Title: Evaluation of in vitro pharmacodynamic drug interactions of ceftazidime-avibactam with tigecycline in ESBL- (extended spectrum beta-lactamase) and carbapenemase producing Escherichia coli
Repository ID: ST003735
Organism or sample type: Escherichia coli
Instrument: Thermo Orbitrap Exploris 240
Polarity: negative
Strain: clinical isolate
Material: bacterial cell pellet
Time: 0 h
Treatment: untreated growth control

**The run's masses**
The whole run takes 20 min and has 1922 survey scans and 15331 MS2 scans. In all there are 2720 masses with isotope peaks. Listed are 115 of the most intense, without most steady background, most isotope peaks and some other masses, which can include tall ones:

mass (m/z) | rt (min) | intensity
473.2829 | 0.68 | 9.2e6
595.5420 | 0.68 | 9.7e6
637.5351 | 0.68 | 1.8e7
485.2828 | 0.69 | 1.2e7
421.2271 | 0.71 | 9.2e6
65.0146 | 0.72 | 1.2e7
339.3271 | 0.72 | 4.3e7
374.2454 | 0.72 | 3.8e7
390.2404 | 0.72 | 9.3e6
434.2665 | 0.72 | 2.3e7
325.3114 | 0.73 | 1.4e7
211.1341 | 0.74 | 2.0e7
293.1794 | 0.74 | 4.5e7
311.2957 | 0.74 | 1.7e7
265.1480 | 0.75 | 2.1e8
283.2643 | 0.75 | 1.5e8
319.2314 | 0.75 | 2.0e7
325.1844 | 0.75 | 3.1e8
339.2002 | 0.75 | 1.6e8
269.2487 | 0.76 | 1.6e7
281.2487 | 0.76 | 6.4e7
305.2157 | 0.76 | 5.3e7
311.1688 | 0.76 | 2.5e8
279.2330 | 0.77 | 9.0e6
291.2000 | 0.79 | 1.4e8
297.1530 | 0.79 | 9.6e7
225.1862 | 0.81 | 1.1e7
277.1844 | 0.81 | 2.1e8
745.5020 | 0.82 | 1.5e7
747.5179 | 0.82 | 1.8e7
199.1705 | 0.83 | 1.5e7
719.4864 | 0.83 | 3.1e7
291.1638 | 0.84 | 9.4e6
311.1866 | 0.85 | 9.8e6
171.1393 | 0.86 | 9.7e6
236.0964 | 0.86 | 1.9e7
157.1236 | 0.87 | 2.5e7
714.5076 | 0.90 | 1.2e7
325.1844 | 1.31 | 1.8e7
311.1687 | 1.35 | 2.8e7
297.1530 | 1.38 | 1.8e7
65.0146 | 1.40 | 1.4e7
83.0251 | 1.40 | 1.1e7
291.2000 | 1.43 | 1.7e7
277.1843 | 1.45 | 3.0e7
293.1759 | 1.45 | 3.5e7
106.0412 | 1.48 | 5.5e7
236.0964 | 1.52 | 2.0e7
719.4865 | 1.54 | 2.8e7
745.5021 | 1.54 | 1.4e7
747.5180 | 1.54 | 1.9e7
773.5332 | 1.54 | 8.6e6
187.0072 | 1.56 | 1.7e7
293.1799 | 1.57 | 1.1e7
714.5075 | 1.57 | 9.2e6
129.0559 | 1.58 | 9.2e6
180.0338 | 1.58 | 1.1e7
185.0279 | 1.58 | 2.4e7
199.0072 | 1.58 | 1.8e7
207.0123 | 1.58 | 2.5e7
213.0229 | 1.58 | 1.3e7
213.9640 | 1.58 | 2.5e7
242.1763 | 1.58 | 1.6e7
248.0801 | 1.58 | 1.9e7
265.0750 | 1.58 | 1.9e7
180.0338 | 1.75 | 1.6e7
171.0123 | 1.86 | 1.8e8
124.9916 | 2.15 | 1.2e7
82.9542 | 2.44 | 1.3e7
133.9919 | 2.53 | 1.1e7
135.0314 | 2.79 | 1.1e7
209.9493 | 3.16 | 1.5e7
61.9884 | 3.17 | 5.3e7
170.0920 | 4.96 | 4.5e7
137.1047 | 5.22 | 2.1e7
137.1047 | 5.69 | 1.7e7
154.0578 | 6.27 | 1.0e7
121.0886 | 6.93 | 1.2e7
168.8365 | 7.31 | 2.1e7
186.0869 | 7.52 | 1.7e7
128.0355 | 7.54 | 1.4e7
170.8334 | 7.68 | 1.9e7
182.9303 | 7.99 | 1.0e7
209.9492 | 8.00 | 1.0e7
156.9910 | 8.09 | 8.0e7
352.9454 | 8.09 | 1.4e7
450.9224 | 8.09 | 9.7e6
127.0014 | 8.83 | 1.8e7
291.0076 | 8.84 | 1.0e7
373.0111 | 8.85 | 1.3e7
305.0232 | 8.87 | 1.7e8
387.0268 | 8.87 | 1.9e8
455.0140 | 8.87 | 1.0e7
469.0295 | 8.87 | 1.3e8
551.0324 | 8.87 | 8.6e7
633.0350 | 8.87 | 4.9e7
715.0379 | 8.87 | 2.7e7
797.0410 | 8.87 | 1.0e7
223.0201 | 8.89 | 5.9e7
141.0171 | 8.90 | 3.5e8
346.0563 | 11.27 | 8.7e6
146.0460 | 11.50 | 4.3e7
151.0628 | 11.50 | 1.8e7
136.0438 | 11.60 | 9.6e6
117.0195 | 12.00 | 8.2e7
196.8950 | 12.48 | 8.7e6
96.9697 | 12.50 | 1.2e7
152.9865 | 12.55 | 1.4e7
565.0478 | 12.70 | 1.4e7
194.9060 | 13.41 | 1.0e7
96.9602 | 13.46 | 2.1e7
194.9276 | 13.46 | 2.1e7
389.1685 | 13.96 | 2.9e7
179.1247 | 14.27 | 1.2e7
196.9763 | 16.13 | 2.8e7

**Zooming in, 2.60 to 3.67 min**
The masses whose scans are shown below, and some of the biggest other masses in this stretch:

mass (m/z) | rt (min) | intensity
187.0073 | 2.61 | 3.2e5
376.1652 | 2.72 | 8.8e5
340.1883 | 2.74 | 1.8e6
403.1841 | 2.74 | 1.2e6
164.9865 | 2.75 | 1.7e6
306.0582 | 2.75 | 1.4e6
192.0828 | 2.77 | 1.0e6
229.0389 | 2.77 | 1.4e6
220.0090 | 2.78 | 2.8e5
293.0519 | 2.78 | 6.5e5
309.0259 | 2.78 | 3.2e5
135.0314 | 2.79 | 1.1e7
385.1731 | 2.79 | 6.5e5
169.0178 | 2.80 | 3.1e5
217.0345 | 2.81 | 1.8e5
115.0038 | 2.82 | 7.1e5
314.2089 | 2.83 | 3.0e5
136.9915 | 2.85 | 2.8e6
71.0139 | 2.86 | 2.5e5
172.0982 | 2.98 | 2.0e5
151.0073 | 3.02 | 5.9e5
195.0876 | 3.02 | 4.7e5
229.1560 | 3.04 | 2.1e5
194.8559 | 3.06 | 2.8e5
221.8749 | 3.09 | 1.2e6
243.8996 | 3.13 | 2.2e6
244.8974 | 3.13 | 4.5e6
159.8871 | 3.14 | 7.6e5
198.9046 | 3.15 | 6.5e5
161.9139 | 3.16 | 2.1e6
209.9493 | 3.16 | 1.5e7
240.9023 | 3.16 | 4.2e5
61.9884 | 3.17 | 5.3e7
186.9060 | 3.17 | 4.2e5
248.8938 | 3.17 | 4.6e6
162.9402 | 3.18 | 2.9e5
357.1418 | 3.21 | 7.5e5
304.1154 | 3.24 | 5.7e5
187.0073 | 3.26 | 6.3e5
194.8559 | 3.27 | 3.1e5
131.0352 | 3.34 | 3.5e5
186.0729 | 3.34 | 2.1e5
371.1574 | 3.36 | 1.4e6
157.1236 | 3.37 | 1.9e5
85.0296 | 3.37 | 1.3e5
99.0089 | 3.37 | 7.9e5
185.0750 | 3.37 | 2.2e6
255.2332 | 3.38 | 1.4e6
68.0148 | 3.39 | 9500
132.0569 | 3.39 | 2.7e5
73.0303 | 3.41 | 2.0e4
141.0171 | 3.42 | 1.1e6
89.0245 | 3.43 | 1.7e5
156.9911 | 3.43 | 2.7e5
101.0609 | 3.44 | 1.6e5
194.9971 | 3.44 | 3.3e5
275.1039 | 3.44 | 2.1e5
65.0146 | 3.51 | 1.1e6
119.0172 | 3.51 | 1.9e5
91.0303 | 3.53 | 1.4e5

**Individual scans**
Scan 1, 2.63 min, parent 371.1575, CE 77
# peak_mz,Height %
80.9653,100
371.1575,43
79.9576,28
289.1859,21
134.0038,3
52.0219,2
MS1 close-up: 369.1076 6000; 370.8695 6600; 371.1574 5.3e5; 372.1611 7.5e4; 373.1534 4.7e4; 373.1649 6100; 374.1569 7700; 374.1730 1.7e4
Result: Ion formula C15H31O6S2-; adduct and structure open. Estimated probability 0.99.
Peak formulas, by exact mass:
m/z 371.1575 C15H31O6S2- (precursor)
m/z 80.9653 HO3S-

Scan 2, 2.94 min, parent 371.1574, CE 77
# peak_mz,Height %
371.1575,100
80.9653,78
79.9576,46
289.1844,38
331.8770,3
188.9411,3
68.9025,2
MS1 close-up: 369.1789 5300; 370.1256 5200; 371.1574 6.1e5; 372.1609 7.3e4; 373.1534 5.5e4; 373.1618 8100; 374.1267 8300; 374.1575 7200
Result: Ion formula C15H31O6S2-; adduct and structure open. Estimated probability 0.99.
Peak formulas, by exact mass:
m/z 371.1575 C15H31O6S2- (precursor)
m/z 289.1844 C15H29O3S-
m/z 80.9653 HO3S-

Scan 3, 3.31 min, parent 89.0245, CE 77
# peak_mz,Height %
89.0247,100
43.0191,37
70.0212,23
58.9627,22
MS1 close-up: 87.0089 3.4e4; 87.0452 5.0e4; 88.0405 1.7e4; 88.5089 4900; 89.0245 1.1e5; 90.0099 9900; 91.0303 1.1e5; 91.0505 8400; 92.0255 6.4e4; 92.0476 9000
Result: Ion formula C3H5O3-; adduct and structure open.

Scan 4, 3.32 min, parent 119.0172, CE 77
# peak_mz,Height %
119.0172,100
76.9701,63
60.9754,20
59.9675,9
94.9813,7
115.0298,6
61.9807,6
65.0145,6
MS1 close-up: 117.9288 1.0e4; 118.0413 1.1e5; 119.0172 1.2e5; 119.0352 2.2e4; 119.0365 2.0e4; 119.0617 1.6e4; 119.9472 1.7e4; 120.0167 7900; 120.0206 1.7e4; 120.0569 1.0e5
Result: Ion formula probably C4H7O2S-. Estimated probability 0.51. Class: Sulfonyls.
Peak formulas, by exact mass:
m/z 119.0172 C4H7O2S- (precursor)
m/z 76.9701 CHO2S-
m/z 60.9754 CHOS-

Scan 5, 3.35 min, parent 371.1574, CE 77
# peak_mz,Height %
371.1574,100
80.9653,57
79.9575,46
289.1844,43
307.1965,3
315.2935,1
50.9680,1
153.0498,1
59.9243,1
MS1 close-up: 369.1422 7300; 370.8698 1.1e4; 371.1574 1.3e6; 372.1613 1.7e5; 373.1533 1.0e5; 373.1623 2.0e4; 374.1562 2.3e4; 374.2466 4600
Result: Ion formula C15H31O6S2-; adduct and structure open. Estimated probability 0.99.
Peak formulas, by exact mass:
m/z 371.1574 C15H31O6S2- (precursor)
m/z 289.1844 C15H29O3S-
m/z 80.9653 HO3S-

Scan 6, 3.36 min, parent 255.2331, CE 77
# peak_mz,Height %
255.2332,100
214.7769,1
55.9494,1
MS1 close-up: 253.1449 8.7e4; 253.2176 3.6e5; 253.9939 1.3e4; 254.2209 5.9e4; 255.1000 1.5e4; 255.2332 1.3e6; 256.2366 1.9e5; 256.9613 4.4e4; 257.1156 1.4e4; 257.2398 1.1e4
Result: Ion formula C16H31O2-; adduct and structure open. A better scan would help confirm this.

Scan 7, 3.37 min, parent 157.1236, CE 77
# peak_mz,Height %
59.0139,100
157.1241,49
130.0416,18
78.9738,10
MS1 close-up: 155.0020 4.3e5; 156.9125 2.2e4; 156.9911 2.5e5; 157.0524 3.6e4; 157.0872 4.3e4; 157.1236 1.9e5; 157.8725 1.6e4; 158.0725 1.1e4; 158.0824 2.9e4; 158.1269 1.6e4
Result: Ion C9H17O2-, likely [M-H]- of C9H18O2; structure open. Estimated probability 0.83. The spectrum may be mixed.
Peak formulas, by exact mass:
m/z 157.1241 C9H17O2- (precursor)
m/z 59.0139 C2H3O2-
Possible structures for C9H18O2 [M-H]- (probability):
Heptyl acetate, CCCCCCCOC(C)=O: 0.28
other: 0.72

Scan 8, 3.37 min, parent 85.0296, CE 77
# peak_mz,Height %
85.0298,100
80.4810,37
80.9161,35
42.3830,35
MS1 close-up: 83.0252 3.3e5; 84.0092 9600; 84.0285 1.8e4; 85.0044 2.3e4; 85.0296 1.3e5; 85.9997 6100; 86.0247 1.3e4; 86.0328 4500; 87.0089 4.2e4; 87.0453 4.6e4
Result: Ion formula probably C4H5O2-. A better scan would help confirm this. Some main peaks are unassigned, so the spectrum may be mixed.

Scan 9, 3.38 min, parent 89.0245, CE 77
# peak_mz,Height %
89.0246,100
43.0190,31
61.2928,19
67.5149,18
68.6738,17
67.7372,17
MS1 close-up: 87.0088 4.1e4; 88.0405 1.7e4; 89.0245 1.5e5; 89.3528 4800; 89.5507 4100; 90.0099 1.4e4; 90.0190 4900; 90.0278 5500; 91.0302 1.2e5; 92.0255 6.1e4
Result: Ion formula C3H5O3-; adduct and structure open. A better scan would help confirm this.

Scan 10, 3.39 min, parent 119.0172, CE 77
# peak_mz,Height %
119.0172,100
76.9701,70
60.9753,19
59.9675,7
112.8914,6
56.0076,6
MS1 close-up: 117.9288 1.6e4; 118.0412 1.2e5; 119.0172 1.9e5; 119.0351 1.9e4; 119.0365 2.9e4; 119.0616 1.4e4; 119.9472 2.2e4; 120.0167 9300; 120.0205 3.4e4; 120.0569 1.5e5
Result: Precursor loses C3H6 to 76.9701.

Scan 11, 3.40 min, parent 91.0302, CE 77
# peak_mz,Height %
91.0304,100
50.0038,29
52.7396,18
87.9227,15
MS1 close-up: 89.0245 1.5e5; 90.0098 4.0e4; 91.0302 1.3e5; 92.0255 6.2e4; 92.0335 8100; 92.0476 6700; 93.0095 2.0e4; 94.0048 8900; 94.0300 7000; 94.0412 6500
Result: Ion formula C5H3N2-; adduct and structure open. A better scan would help confirm this.

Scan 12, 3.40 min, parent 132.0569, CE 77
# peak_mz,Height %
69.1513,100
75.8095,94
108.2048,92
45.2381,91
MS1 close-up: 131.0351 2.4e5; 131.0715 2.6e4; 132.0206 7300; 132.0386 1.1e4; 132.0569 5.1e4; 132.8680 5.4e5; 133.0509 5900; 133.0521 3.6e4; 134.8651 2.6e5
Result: Ion formula C7H6N3-; adduct and structure open. A better scan would help confirm this. Some main peaks are unassigned, so the spectrum may be mixed.

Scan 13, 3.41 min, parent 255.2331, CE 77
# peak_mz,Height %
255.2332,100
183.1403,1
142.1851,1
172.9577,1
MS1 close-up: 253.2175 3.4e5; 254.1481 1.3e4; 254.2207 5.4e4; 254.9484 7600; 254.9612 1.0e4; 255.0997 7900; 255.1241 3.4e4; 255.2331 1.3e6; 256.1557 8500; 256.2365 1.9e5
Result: Ion formula C16H31O2-; adduct and structure open. A better scan would help confirm this.

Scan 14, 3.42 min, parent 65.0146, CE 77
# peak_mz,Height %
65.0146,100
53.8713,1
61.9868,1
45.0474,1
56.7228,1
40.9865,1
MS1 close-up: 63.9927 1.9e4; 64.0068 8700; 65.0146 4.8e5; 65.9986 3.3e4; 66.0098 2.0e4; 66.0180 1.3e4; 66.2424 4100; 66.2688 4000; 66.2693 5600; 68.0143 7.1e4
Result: Ion formula C3HN2-; adduct and structure open.

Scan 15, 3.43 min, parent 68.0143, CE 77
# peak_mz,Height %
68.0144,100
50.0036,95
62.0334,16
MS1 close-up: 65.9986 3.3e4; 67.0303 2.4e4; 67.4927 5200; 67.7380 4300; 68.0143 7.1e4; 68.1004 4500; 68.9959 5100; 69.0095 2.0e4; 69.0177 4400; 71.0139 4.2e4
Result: Ion C3H2NO-, likely [M-H]- of C3H3NO; structure open. A better scan would help confirm this. Estimated probability 0.84.
Peak formulas, by exact mass:
m/z 68.0144 C3H2NO- (precursor)
m/z 50.0036 C3N-

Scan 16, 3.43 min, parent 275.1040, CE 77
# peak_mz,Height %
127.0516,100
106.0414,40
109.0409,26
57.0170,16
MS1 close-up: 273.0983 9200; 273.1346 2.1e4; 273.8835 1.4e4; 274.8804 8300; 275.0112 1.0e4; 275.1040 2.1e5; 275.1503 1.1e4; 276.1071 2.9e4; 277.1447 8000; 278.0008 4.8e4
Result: Ion formula probably C14H15N2O4-. Estimated probability 0.81. Class: Carboxylic acids and derivatives.
Peak formulas, by exact mass:
m/z 127.0516 C5H7N2O2-
m/z 109.0409 C5H5N2O-

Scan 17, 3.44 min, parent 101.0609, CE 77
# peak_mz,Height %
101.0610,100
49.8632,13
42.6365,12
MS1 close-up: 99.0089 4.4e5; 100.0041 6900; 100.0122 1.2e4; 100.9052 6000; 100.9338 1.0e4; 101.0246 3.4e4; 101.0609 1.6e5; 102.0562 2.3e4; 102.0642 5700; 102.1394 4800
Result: Ion formula C5H9O2-; adduct and structure open. A better scan would help confirm this.

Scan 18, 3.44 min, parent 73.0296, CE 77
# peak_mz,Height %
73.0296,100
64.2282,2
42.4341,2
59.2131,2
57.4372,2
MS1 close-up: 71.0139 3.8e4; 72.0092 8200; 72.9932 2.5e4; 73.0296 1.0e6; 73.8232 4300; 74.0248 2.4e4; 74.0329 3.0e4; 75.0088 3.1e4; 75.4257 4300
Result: Ion formula C3H5O2-; adduct and structure open. A better scan would help confirm this.

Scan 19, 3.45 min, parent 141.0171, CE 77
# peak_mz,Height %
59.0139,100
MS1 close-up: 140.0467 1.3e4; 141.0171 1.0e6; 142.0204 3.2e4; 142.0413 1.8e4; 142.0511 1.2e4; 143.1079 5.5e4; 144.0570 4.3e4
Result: Ion formula probably C4H6NaO4-. This ion alone may not settle the call. Estimated probability 0.86.
Peak formulas, by exact mass:
m/z 59.0139 C2H3O2-

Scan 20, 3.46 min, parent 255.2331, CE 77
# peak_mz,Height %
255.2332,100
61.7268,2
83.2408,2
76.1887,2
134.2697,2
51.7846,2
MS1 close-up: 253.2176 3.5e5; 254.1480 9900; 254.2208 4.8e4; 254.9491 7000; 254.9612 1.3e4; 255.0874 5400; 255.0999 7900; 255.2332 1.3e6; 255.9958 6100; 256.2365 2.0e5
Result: Ion formula probably C16H31O2-. A better scan would help confirm this.

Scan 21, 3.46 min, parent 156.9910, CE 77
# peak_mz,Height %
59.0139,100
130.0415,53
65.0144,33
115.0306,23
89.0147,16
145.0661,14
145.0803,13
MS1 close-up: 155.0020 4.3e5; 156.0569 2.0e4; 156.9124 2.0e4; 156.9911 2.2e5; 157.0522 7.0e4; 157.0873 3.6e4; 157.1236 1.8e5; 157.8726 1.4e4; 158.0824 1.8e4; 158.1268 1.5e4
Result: Precursor loses H3PO4 to 59.0139. The spectrum may be mixed.

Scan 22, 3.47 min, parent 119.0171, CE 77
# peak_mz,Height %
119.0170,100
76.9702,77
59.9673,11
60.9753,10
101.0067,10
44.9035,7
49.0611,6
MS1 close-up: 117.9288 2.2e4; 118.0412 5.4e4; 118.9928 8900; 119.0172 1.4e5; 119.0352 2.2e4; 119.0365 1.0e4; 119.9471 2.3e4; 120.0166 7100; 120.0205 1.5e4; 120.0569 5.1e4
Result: Ion formula probably C4H7O2S-. Estimated probability 0.51.
Peak formulas, by exact mass:
m/z 119.0170 C4H7O2S- (precursor)
m/z 101.0067 C4H5OS-
m/z 76.9702 CHO2S-
m/z 60.9753 CHOS-

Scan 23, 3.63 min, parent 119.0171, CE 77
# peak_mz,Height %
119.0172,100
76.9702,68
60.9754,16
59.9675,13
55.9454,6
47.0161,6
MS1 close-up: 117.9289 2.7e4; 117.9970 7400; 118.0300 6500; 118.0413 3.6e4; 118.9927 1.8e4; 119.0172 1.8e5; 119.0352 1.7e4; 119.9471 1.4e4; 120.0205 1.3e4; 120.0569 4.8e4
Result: Ion formula probably C4H7O2S-. Estimated probability 0.51. Class: Sulfonyls.
Peak formulas, by exact mass:
m/z 119.0172 C4H7O2S- (precursor)
m/z 76.9702 CHO2S-
m/z 60.9754 CHOS-

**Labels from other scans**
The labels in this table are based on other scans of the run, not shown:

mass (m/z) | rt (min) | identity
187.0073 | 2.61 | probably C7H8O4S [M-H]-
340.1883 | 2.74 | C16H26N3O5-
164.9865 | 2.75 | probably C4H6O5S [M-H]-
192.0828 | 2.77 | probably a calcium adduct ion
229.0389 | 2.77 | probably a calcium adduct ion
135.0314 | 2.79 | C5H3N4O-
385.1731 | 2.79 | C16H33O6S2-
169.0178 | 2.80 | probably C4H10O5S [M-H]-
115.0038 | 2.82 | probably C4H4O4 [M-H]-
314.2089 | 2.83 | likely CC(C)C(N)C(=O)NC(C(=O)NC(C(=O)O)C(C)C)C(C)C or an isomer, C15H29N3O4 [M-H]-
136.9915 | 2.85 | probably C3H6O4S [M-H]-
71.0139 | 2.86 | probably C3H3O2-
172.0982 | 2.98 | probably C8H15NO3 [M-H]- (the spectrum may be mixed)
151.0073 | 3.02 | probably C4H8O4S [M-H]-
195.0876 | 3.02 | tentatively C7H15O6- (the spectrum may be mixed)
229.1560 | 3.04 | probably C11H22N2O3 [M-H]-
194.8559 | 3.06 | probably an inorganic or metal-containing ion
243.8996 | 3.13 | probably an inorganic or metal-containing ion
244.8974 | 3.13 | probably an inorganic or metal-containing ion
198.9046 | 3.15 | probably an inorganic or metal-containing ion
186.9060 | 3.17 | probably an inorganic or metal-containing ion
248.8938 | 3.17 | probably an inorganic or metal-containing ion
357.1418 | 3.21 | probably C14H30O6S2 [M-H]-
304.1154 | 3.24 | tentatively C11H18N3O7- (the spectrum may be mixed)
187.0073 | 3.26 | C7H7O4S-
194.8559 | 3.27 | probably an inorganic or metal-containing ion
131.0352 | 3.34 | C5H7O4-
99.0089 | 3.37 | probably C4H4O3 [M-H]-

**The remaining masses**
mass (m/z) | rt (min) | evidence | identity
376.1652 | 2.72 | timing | probably [M+Cl]- of the molecule that gives 340.1883 (C16H27N3O5)
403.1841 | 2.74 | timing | probably [M+NO3]- of the molecule that gives 340.1883 (C16H27N3O5)
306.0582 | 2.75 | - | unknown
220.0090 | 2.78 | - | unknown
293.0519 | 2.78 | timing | probably [2M+Na-2H]- of the molecule that gives 135.0314 (C5H4N4O)
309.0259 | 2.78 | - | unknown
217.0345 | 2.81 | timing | probably [M-H+CH3COONa]- of the molecule that gives 135.0314 (C5H4N4O)
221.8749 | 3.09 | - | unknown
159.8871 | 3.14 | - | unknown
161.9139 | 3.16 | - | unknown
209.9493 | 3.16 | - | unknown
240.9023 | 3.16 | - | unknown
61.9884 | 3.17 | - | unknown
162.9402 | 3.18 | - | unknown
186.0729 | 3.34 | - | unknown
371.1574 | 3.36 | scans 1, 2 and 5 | C15H31O6S2-
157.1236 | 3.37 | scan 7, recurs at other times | probably C9H18O2 [M-H]- (the spectrum may be mixed) (perhaps background, or a peak's tail)
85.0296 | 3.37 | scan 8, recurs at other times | tentatively C4H5O2- (the spectrum may be mixed) (perhaps background, or a peak's tail)
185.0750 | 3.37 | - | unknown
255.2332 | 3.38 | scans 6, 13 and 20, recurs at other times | probably C16H31O2- (perhaps background, or a peak's tail)
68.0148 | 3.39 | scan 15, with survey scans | probably an isotope peak of 66.0179, and not the ion that its scan alone suggests
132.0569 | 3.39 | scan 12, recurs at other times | probably C7H6N3- (the spectrum may be mixed) (perhaps background, or a peak's tail)
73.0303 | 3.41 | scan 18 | probably C3H5O2-
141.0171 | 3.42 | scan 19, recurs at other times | tentatively C4H6NaO4- (perhaps background, or a peak's tail)
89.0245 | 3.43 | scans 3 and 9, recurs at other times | probably C3H5O3- (perhaps background, or a peak's tail)
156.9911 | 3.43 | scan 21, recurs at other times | unknown (perhaps background, or a peak's tail)
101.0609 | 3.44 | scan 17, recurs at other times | probably C5H9O2- (perhaps background, or a peak's tail)
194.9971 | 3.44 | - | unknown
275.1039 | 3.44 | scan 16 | tentatively C14H15N2O4-
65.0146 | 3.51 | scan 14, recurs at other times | probably C3HN2- (perhaps background, or a peak's tail)
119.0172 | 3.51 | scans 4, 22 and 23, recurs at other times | tentatively C4H7O2S- (perhaps background, or a peak's tail)
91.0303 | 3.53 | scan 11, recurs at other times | probably C5H3N2- (perhaps background, or a peak's tail)

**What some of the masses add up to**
- At 2.74 min, 3 masses probably come from one molecule, C16H27N3O5: 340.1883 [M-H]-, 376.1652 [M+Cl]- and 403.1841 [M+NO3]-.
- At 2.79 min, 3 masses probably come from one molecule, C5H4N4O: 135.0314 [M-H]-, 217.0345 [M-H+CH3COONa]- and 293.0519 [2M+Na-2H]-.